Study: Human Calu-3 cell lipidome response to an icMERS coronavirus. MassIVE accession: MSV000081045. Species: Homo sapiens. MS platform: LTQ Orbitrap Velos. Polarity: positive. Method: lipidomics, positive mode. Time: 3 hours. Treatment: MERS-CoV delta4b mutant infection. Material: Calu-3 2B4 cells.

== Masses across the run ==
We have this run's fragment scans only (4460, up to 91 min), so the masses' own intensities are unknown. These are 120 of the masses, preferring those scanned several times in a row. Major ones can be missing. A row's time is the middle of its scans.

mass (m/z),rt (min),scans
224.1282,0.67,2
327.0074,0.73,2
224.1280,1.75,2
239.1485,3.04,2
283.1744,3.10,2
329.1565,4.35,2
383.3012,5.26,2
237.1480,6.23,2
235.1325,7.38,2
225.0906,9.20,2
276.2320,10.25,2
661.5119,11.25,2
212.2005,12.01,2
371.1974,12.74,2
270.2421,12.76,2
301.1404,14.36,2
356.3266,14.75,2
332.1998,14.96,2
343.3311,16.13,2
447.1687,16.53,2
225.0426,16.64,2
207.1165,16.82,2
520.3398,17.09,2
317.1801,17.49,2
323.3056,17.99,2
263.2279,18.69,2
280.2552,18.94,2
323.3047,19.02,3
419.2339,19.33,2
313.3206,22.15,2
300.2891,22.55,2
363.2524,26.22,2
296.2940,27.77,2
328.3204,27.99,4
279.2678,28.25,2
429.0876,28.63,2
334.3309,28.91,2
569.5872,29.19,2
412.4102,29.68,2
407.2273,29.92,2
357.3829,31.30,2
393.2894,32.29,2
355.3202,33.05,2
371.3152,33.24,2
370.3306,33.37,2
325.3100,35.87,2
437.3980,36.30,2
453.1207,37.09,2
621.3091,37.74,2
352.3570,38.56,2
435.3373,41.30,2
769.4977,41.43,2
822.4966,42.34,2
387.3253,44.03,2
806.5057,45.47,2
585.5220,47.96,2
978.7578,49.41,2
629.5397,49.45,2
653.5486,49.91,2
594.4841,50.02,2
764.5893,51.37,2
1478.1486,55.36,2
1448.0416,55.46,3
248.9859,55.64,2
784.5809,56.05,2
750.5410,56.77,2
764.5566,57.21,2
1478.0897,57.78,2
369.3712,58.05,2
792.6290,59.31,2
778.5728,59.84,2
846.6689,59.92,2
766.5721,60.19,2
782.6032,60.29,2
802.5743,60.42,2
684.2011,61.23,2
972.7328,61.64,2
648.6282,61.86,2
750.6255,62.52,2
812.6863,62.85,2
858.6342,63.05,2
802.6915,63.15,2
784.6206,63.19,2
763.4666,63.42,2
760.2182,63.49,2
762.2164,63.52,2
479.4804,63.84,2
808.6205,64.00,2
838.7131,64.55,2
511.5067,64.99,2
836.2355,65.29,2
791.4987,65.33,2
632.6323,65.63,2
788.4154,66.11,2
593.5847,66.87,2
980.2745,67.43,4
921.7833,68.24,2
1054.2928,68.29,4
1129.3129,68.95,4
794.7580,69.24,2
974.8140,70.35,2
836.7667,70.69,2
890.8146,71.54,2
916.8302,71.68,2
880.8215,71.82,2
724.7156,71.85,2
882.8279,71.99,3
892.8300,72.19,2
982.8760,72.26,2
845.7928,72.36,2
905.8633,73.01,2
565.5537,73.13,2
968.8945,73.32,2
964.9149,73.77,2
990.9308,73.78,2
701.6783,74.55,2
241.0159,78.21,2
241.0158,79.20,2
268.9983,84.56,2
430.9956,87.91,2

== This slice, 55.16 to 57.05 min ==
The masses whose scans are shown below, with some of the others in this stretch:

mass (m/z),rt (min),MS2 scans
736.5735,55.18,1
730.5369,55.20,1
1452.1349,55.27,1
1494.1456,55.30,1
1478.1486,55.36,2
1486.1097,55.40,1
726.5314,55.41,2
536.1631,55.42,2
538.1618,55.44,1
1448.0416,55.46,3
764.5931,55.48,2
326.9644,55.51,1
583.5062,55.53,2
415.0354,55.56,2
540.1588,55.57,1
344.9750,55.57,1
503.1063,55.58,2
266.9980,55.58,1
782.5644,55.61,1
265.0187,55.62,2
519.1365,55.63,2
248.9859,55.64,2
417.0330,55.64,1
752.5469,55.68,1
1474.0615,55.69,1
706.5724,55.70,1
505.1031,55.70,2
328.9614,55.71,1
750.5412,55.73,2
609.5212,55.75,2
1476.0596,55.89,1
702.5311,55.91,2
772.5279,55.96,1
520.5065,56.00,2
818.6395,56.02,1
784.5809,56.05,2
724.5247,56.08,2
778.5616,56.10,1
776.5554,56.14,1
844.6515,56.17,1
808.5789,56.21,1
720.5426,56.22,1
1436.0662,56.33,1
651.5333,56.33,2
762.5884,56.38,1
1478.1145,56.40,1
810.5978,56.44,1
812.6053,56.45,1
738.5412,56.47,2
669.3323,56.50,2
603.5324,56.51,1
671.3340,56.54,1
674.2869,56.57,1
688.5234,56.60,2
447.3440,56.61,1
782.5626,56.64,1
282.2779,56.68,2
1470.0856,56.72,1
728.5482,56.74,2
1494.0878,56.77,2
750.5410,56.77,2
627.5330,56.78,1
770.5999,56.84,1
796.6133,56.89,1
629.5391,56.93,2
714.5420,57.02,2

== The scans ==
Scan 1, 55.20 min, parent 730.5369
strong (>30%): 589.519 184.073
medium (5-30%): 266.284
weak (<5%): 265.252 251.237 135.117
The ion is C40H77NO8P+. Estimated probability 0.99.
Peak assignments: m/z 184.073 C5H15NO4P+; m/z 251.237 C17H31O+; m/z 265.252 C18H33O+; m/z 266.284 C18H36N+; m/z 589.519 C38H69O4+

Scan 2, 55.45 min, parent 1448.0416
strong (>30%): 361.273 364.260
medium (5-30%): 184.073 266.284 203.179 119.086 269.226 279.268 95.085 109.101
A weak lead: PE O-36:5, C41H74NO7P, [2M+H]+. This ion alone may not settle the call. Estimated probability 0.51.
Peak assignments: m/z 95.085 C7H11+; m/z 109.101 C8H13+; m/z 119.086 C9H11+; m/z 184.073 C5H15NO4P+; m/z 203.179 C15H23+; m/z 266.284 C18H36N+; m/z 279.268 C19H35O+; m/z 361.273 C23H37O3+; m/z 364.260 C18H39NO4P+

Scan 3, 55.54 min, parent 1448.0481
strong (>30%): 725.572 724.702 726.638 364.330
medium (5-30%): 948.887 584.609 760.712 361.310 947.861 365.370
Ion formula probably C82H149N2O14P2+. This ion alone may not settle the call. Much of the strong signal is not assigned to this ion.

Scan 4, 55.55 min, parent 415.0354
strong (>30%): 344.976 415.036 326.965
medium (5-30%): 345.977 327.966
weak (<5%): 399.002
Reads as inorganic or metal-containing ion. Estimated probability 0.80.

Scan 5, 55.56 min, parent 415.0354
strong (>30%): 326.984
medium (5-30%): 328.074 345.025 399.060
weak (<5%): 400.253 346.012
Reads as inorganic or metal-containing ion. This scan alone may not settle the call. Estimated probability 0.78.

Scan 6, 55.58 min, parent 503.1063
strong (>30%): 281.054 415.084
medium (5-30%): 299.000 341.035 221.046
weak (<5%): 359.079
Reads as siloxane background ion. This scan alone may not settle the call. Estimated probability 0.93.

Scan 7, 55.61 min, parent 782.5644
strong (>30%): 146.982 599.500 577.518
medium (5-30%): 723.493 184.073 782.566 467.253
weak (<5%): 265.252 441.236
Lipid PC 34:1 (C42H82NO8P, [M+Na]+); chains and positions are not fixed. Estimated probability 0.97.
Peak assignments: m/z 146.982 C2H5NaO4P+; m/z 467.253 C23H41NaO6P+; m/z 723.493 C39H73NaO8P+; m/z 782.566 C42H82NNaO8P+ (precursor)

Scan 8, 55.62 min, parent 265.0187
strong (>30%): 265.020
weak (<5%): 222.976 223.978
Reads as inorganic or metal-containing ion. This scan alone may not settle the call. Estimated probability 0.78.

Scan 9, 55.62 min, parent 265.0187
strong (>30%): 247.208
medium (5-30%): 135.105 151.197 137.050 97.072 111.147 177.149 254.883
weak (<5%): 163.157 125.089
Reads as inorganic or metal-containing ion. This scan alone may not settle the call. Estimated probability 0.78.

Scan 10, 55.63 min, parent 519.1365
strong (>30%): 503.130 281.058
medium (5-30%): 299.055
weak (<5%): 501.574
Reads as siloxane background ion. This scan alone may not settle the call. Estimated probability 0.93.

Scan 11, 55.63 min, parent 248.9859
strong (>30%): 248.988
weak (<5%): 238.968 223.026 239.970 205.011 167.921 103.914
Reads as inorganic or metal-containing ion. This scan alone may not settle the call. Estimated probability 0.57.

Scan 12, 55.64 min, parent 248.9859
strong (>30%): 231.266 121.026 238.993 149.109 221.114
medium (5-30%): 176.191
Reads as inorganic or metal-containing ion. This scan alone may not settle the call. Estimated probability 0.61.

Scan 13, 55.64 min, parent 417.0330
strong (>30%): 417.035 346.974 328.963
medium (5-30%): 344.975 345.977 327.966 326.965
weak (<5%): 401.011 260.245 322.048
Reads as inorganic or metal-containing ion. Estimated probability 0.80.

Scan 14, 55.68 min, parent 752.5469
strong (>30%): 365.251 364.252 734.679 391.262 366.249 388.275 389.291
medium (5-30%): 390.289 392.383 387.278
Ion formula probably C43H77NO7P+. The selected precursor is its M+2 isotope peak.

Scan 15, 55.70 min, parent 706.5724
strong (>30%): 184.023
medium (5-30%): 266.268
Ion formula probably C39H81NO7P+. This scan alone may not settle the call.

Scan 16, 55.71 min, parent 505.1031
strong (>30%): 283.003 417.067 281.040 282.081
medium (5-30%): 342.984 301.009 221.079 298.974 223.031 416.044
Reads as siloxane background ion. This scan alone may not settle the call. Estimated probability 0.93.

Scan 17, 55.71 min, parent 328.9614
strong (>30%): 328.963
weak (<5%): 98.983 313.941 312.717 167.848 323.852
Reads as inorganic or metal-containing ion. Estimated probability 0.65.

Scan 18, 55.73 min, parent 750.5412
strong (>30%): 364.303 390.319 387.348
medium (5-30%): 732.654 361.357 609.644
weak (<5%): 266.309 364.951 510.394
Ion formula probably C43H77NO7P+. This scan alone may not settle the call.

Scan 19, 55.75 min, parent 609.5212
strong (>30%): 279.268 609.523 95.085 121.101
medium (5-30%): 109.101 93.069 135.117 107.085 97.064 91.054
Tentative formulas, best first: C41H69O3+ 0.79; C36H69N2O5+ 0.17. Top candidate: [M+H]+ of C41H68O3. If C41H69O3+: peaks explained: 279.268 C19H35O+, 135.117 C10H15+, 121.101 C9H13+, 109.101 C8H13+, 107.085 C8H11+, 97.064 C6H9O+, 95.085 C7H11+, 93.069 C7H9+, 91.054 C7H7+. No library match.

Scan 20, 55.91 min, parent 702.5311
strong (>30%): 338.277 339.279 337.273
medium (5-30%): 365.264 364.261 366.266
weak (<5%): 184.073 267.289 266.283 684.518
Ion formula probably C39H75NO7P+. The selected precursor is its M+2 isotope peak. Estimated probability 0.64.

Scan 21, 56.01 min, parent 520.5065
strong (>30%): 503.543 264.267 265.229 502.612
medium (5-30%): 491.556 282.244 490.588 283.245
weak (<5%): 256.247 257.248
Fragments are those of a ceramide. Mass fits Cer 18:1;O2/16:0, C34H67NO3, as [M+H-H2O]+. Double-bond positions are not determined.
Peak assignments: m/z 264.267 C18H34N+

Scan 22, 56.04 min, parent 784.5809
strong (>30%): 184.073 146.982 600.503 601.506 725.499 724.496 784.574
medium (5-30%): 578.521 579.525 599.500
Likely the lipid PC 36:3 (C44H82NO8P, [M+H]+). This scan alone may not settle the call. Estimated probability 0.85.
Peak assignments: m/z 184.073 C5H15NO4P+; m/z 599.500 C39H67O4+; m/z 601.506 C38H67NO4+•

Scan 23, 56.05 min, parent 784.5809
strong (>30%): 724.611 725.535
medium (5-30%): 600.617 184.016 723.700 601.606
The ion is C44H83NO8P+. This scan alone may not settle the call.

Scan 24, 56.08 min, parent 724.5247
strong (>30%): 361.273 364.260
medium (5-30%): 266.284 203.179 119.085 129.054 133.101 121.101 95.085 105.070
The ion is C41H75NO7P+. Estimated probability 1.00.
Peak assignments: m/z 95.085 C7H11+; m/z 105.070 C8H9+; m/z 119.085 C9H11+; m/z 121.101 C9H13+; m/z 129.054 C6H9O3+; m/z 133.101 C10H13+; m/z 203.179 C15H23+; m/z 266.284 C18H36N+; m/z 361.273 C23H37O3+; m/z 364.260 C18H39NO4P+

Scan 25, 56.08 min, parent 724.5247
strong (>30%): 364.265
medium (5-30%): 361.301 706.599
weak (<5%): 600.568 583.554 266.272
Ion formula probably C41H75NO7P+. This scan alone may not settle the call.

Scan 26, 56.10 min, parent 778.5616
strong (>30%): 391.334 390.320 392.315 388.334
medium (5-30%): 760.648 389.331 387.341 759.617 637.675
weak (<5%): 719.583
Ion formula probably C45H79NO7P+. The selected precursor is its M+2 isotope peak. Estimated probability 0.80.

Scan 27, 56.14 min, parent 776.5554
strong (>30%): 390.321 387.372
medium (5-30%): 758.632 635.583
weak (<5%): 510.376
Ion formula probably C45H79NO7P+.

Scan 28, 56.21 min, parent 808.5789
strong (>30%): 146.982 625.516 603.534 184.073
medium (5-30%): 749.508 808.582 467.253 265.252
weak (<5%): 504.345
A weak lead: PC 36:2, C44H84NO8P, [M+Na]+. This scan alone may not settle the call. Estimated probability 0.56.
Peak assignments: m/z 146.982 C2H5NaO4P+; m/z 265.252 C18H33O+; m/z 467.253 C23H41NaO6P+; m/z 749.508 C41H75NaO8P+; m/z 808.582 C44H84NNaO8P+ (precursor)

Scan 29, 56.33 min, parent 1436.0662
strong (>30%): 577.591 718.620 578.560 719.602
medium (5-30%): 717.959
Ion formula probably C78H153N2O16P2+. This ion alone may not settle the call. Much of the strong signal is not assigned to this ion.

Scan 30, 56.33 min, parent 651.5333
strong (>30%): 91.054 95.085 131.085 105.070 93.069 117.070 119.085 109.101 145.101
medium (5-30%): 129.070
C43H71O4+; most likely C43H72O5 as [M+H-H2O]+. No structure assigned. Estimated probability 0.94. Class: Glycerolipids.
Peak assignments: m/z 91.054 C7H7+; m/z 93.069 C7H9+; m/z 95.085 C7H11+; m/z 105.070 C8H9+; m/z 109.101 C8H13+; m/z 117.070 C9H9+; m/z 119.085 C9H11+; m/z 129.070 C10H9+; m/z 131.085 C10H11+; m/z 145.101 C11H13+

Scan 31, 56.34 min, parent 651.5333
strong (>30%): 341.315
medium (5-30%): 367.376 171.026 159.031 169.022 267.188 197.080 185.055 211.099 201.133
The ion is C43H71O4+. This scan alone may not settle the call.

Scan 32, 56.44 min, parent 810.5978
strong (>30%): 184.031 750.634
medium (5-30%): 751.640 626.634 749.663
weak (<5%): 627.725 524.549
A weak lead: PC 38:4, C46H84NO8P, [M+H]+. This scan alone may not settle the call. Estimated probability 0.65.

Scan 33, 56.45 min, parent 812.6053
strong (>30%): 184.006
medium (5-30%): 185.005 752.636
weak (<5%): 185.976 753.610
Ion formula probably C46H85NO8P+. The selected precursor is its M+2 isotope peak. Estimated probability 0.66.

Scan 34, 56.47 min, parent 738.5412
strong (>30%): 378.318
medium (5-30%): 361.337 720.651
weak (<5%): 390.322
The ion is C42H77NO7P+. This scan alone may not settle the call.

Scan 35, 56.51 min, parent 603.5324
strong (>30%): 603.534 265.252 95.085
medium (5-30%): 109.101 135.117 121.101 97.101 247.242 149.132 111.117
C39H71O4+; most likely C39H72O5 as [M+H-H2O]+. No structure assigned. Estimated probability 0.96.
Peak assignments: m/z 95.085 C7H11+; m/z 97.101 C7H13+; m/z 109.101 C8H13+; m/z 111.117 C8H15+; m/z 121.101 C9H13+; m/z 135.117 C10H15+; m/z 149.132 C11H17+; m/z 247.242 C18H31+; m/z 265.252 C18H33O+; m/z 603.534 C39H71O4+ (precursor)

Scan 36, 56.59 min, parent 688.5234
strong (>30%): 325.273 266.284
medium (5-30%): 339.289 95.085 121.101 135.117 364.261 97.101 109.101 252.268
C38H75NO7P+; most likely C38H74NO7P as [M+H]+. No structure assigned. Estimated probability 0.98. Class: Glycerophospholipids.
Peak assignments: m/z 95.085 C7H11+; m/z 97.101 C7H13+; m/z 109.101 C8H13+; m/z 121.101 C9H13+; m/z 135.117 C10H15+; m/z 252.268 C17H34N+; m/z 266.284 C18H36N+; m/z 325.273 C20H37O3+; m/z 339.289 C21H39O3+; m/z 364.261 C18H39NO4P+

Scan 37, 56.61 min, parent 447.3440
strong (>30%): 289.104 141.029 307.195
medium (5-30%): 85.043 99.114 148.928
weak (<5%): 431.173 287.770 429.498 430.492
Ion formula probably C28H47O4+. This scan alone may not settle the call. Much of the strong signal is not assigned to this ion.

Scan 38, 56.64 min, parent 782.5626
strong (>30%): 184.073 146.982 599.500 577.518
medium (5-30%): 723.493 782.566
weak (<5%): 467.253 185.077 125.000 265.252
The ion is C42H82NNaO8P+. Estimated probability 0.97. Class: Glycerophospholipids.
Peak assignments: m/z 146.982 C2H5NaO4P+; m/z 723.493 C39H73NaO8P+; m/z 782.566 C42H82NNaO8P+ (precursor)

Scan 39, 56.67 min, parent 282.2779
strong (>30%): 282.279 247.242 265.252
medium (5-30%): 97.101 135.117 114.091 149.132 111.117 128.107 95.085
A weak lead: FA 18:1 amide, C18H35NO, [M+H]+. Estimated probability 0.61.
Peak assignments: m/z 95.085 C7H11+; m/z 97.101 C7H13+; m/z 111.117 C8H15+; m/z 114.091 C6H12NO+; m/z 128.107 C7H14NO+; m/z 135.117 C10H15+; m/z 149.132 C11H17+; m/z 247.242 C18H31+; m/z 265.252 C18H33O+; m/z 282.279 C18H36NO+ (precursor)

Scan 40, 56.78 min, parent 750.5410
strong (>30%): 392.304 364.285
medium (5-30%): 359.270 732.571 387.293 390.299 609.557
Ion formula probably C43H77NO7P+. This scan alone may not settle the call. Estimated probability 0.87.
Peak assignments: m/z 359.270 C20H40O3P+; m/z 364.285 C22H38NO3+; m/z 387.293 C28H37N+•; m/z 390.299 C24H40NO3+; m/z 609.557 C42H73O2+

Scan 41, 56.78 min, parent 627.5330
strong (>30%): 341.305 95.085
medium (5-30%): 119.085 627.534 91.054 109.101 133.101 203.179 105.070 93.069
C41H71O4+; most likely C41H72O5 as [M+H-H2O]+. No structure assigned. Estimated probability 0.95. Class: Glycerolipids.
Peak assignments: m/z 91.054 C7H7+; m/z 93.069 C7H9+; m/z 95.085 C7H11+; m/z 105.070 C8H9+; m/z 109.101 C8H13+; m/z 119.085 C9H11+; m/z 133.101 C10H13+; m/z 203.179 C15H23+; m/z 341.305 C21H41O3+; m/z 627.534 C41H71O4+ (precursor)

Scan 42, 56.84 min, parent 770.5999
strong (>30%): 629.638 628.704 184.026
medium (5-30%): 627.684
Ion formula probably C44H85NO7P+. This scan alone may not settle the call.

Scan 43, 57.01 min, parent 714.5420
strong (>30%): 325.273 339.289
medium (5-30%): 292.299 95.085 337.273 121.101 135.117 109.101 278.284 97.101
C40H77NO7P+; most likely C40H76NO7P as [M+H]+. No structure assigned. Estimated probability 0.99. Class: Glycerophospholipids.
Peak assignments: m/z 95.085 C7H11+; m/z 97.101 C7H13+; m/z 109.101 C8H13+; m/z 121.101 C9H13+; m/z 135.117 C10H15+; m/z 278.284 C19H36N+; m/z 292.299 C20H38N+; m/z 325.273 C20H37O3+; m/z 337.273 C21H37O3+; m/z 339.289 C21H39O3+

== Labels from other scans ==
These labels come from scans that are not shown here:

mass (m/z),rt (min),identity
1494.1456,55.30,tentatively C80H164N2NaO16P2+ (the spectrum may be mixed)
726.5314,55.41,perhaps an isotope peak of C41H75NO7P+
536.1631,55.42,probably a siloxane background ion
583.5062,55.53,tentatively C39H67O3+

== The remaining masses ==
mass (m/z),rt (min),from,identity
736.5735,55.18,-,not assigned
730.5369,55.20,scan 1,C40H77NO8P+
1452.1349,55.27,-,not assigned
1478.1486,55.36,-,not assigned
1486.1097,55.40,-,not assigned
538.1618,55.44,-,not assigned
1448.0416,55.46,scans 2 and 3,"tentatively PE O-36:5, C41H74NO7P [2M+H]+"
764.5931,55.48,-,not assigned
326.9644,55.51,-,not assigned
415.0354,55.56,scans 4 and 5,probably an inorganic or metal-containing ion
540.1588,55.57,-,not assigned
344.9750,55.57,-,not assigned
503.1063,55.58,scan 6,probably a siloxane background ion
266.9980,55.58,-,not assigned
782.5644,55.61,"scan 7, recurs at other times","PC 34:1, C42H82NO8P [M+Na]+ (perhaps background, or a peak's tail)"
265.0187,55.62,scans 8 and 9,probably an inorganic or metal-containing ion
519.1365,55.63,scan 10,probably a siloxane background ion
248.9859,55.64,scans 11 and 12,probably an inorganic or metal-containing ion
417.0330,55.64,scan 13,probably an inorganic or metal-containing ion
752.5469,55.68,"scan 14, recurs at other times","perhaps an isotope peak of C43H77NO7P+ (perhaps background, or a peak's tail)"
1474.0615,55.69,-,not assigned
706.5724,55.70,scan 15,tentatively C39H81NO7P+
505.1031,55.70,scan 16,probably a siloxane background ion
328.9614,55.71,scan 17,probably an inorganic or metal-containing ion
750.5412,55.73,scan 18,tentatively C43H77NO7P+
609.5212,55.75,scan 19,not assigned
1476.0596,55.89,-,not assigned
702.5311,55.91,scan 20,perhaps an isotope peak of C39H75NO7P+
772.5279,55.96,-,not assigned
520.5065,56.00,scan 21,"Cer 18:1;O2/16:0, C34H67NO3 [M+H-H2O]+"
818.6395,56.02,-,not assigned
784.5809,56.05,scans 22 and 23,"likely PC 36:3, C44H82NO8P [M+H]+"
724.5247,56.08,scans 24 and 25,C41H75NO7P+
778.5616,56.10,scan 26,perhaps an isotope peak of C45H79NO7P+
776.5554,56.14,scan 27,tentatively C45H79NO7P+
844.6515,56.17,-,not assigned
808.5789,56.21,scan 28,"tentatively PC 36:2, C44H84NO8P [M+Na]+"
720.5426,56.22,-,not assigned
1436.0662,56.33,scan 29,tentatively C78H153N2O16P2+ (the spectrum may be mixed)
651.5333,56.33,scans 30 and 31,probably C43H72O5 [M+H-H2O]+
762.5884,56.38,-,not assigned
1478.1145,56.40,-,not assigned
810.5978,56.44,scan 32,"tentatively PC 38:4, C46H84NO8P [M+H]+"
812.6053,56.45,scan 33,perhaps an isotope peak of C46H85NO8P+
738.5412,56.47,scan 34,probably C42H77NO7P+
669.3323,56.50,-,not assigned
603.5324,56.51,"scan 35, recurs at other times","probably C39H72O5 [M+H-H2O]+ (perhaps background, or a peak's tail)"
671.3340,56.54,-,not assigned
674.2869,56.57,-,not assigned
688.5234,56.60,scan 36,probably C38H74NO7P [M+H]+
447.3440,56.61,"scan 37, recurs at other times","tentatively C28H47O4+ (the spectrum may be mixed) (perhaps background, or a peak's tail)"
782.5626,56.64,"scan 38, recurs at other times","C42H82NNaO8P+ (perhaps background, or a peak's tail)"
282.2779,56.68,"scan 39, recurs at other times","tentatively FA 18:1 amide, C18H35NO [M+H]+, usually a lab contaminant (perhaps background, or a peak's tail)"
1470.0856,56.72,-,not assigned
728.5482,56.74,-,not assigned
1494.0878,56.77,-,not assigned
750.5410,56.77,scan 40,tentatively C43H77NO7P+
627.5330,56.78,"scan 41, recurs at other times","probably C41H72O5 [M+H-H2O]+ (perhaps background, or a peak's tail)"
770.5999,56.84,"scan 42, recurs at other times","tentatively C44H85NO7P+ (perhaps background, or a peak's tail)"
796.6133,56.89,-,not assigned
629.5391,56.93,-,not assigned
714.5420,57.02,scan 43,probably C40H76NO7P [M+H]+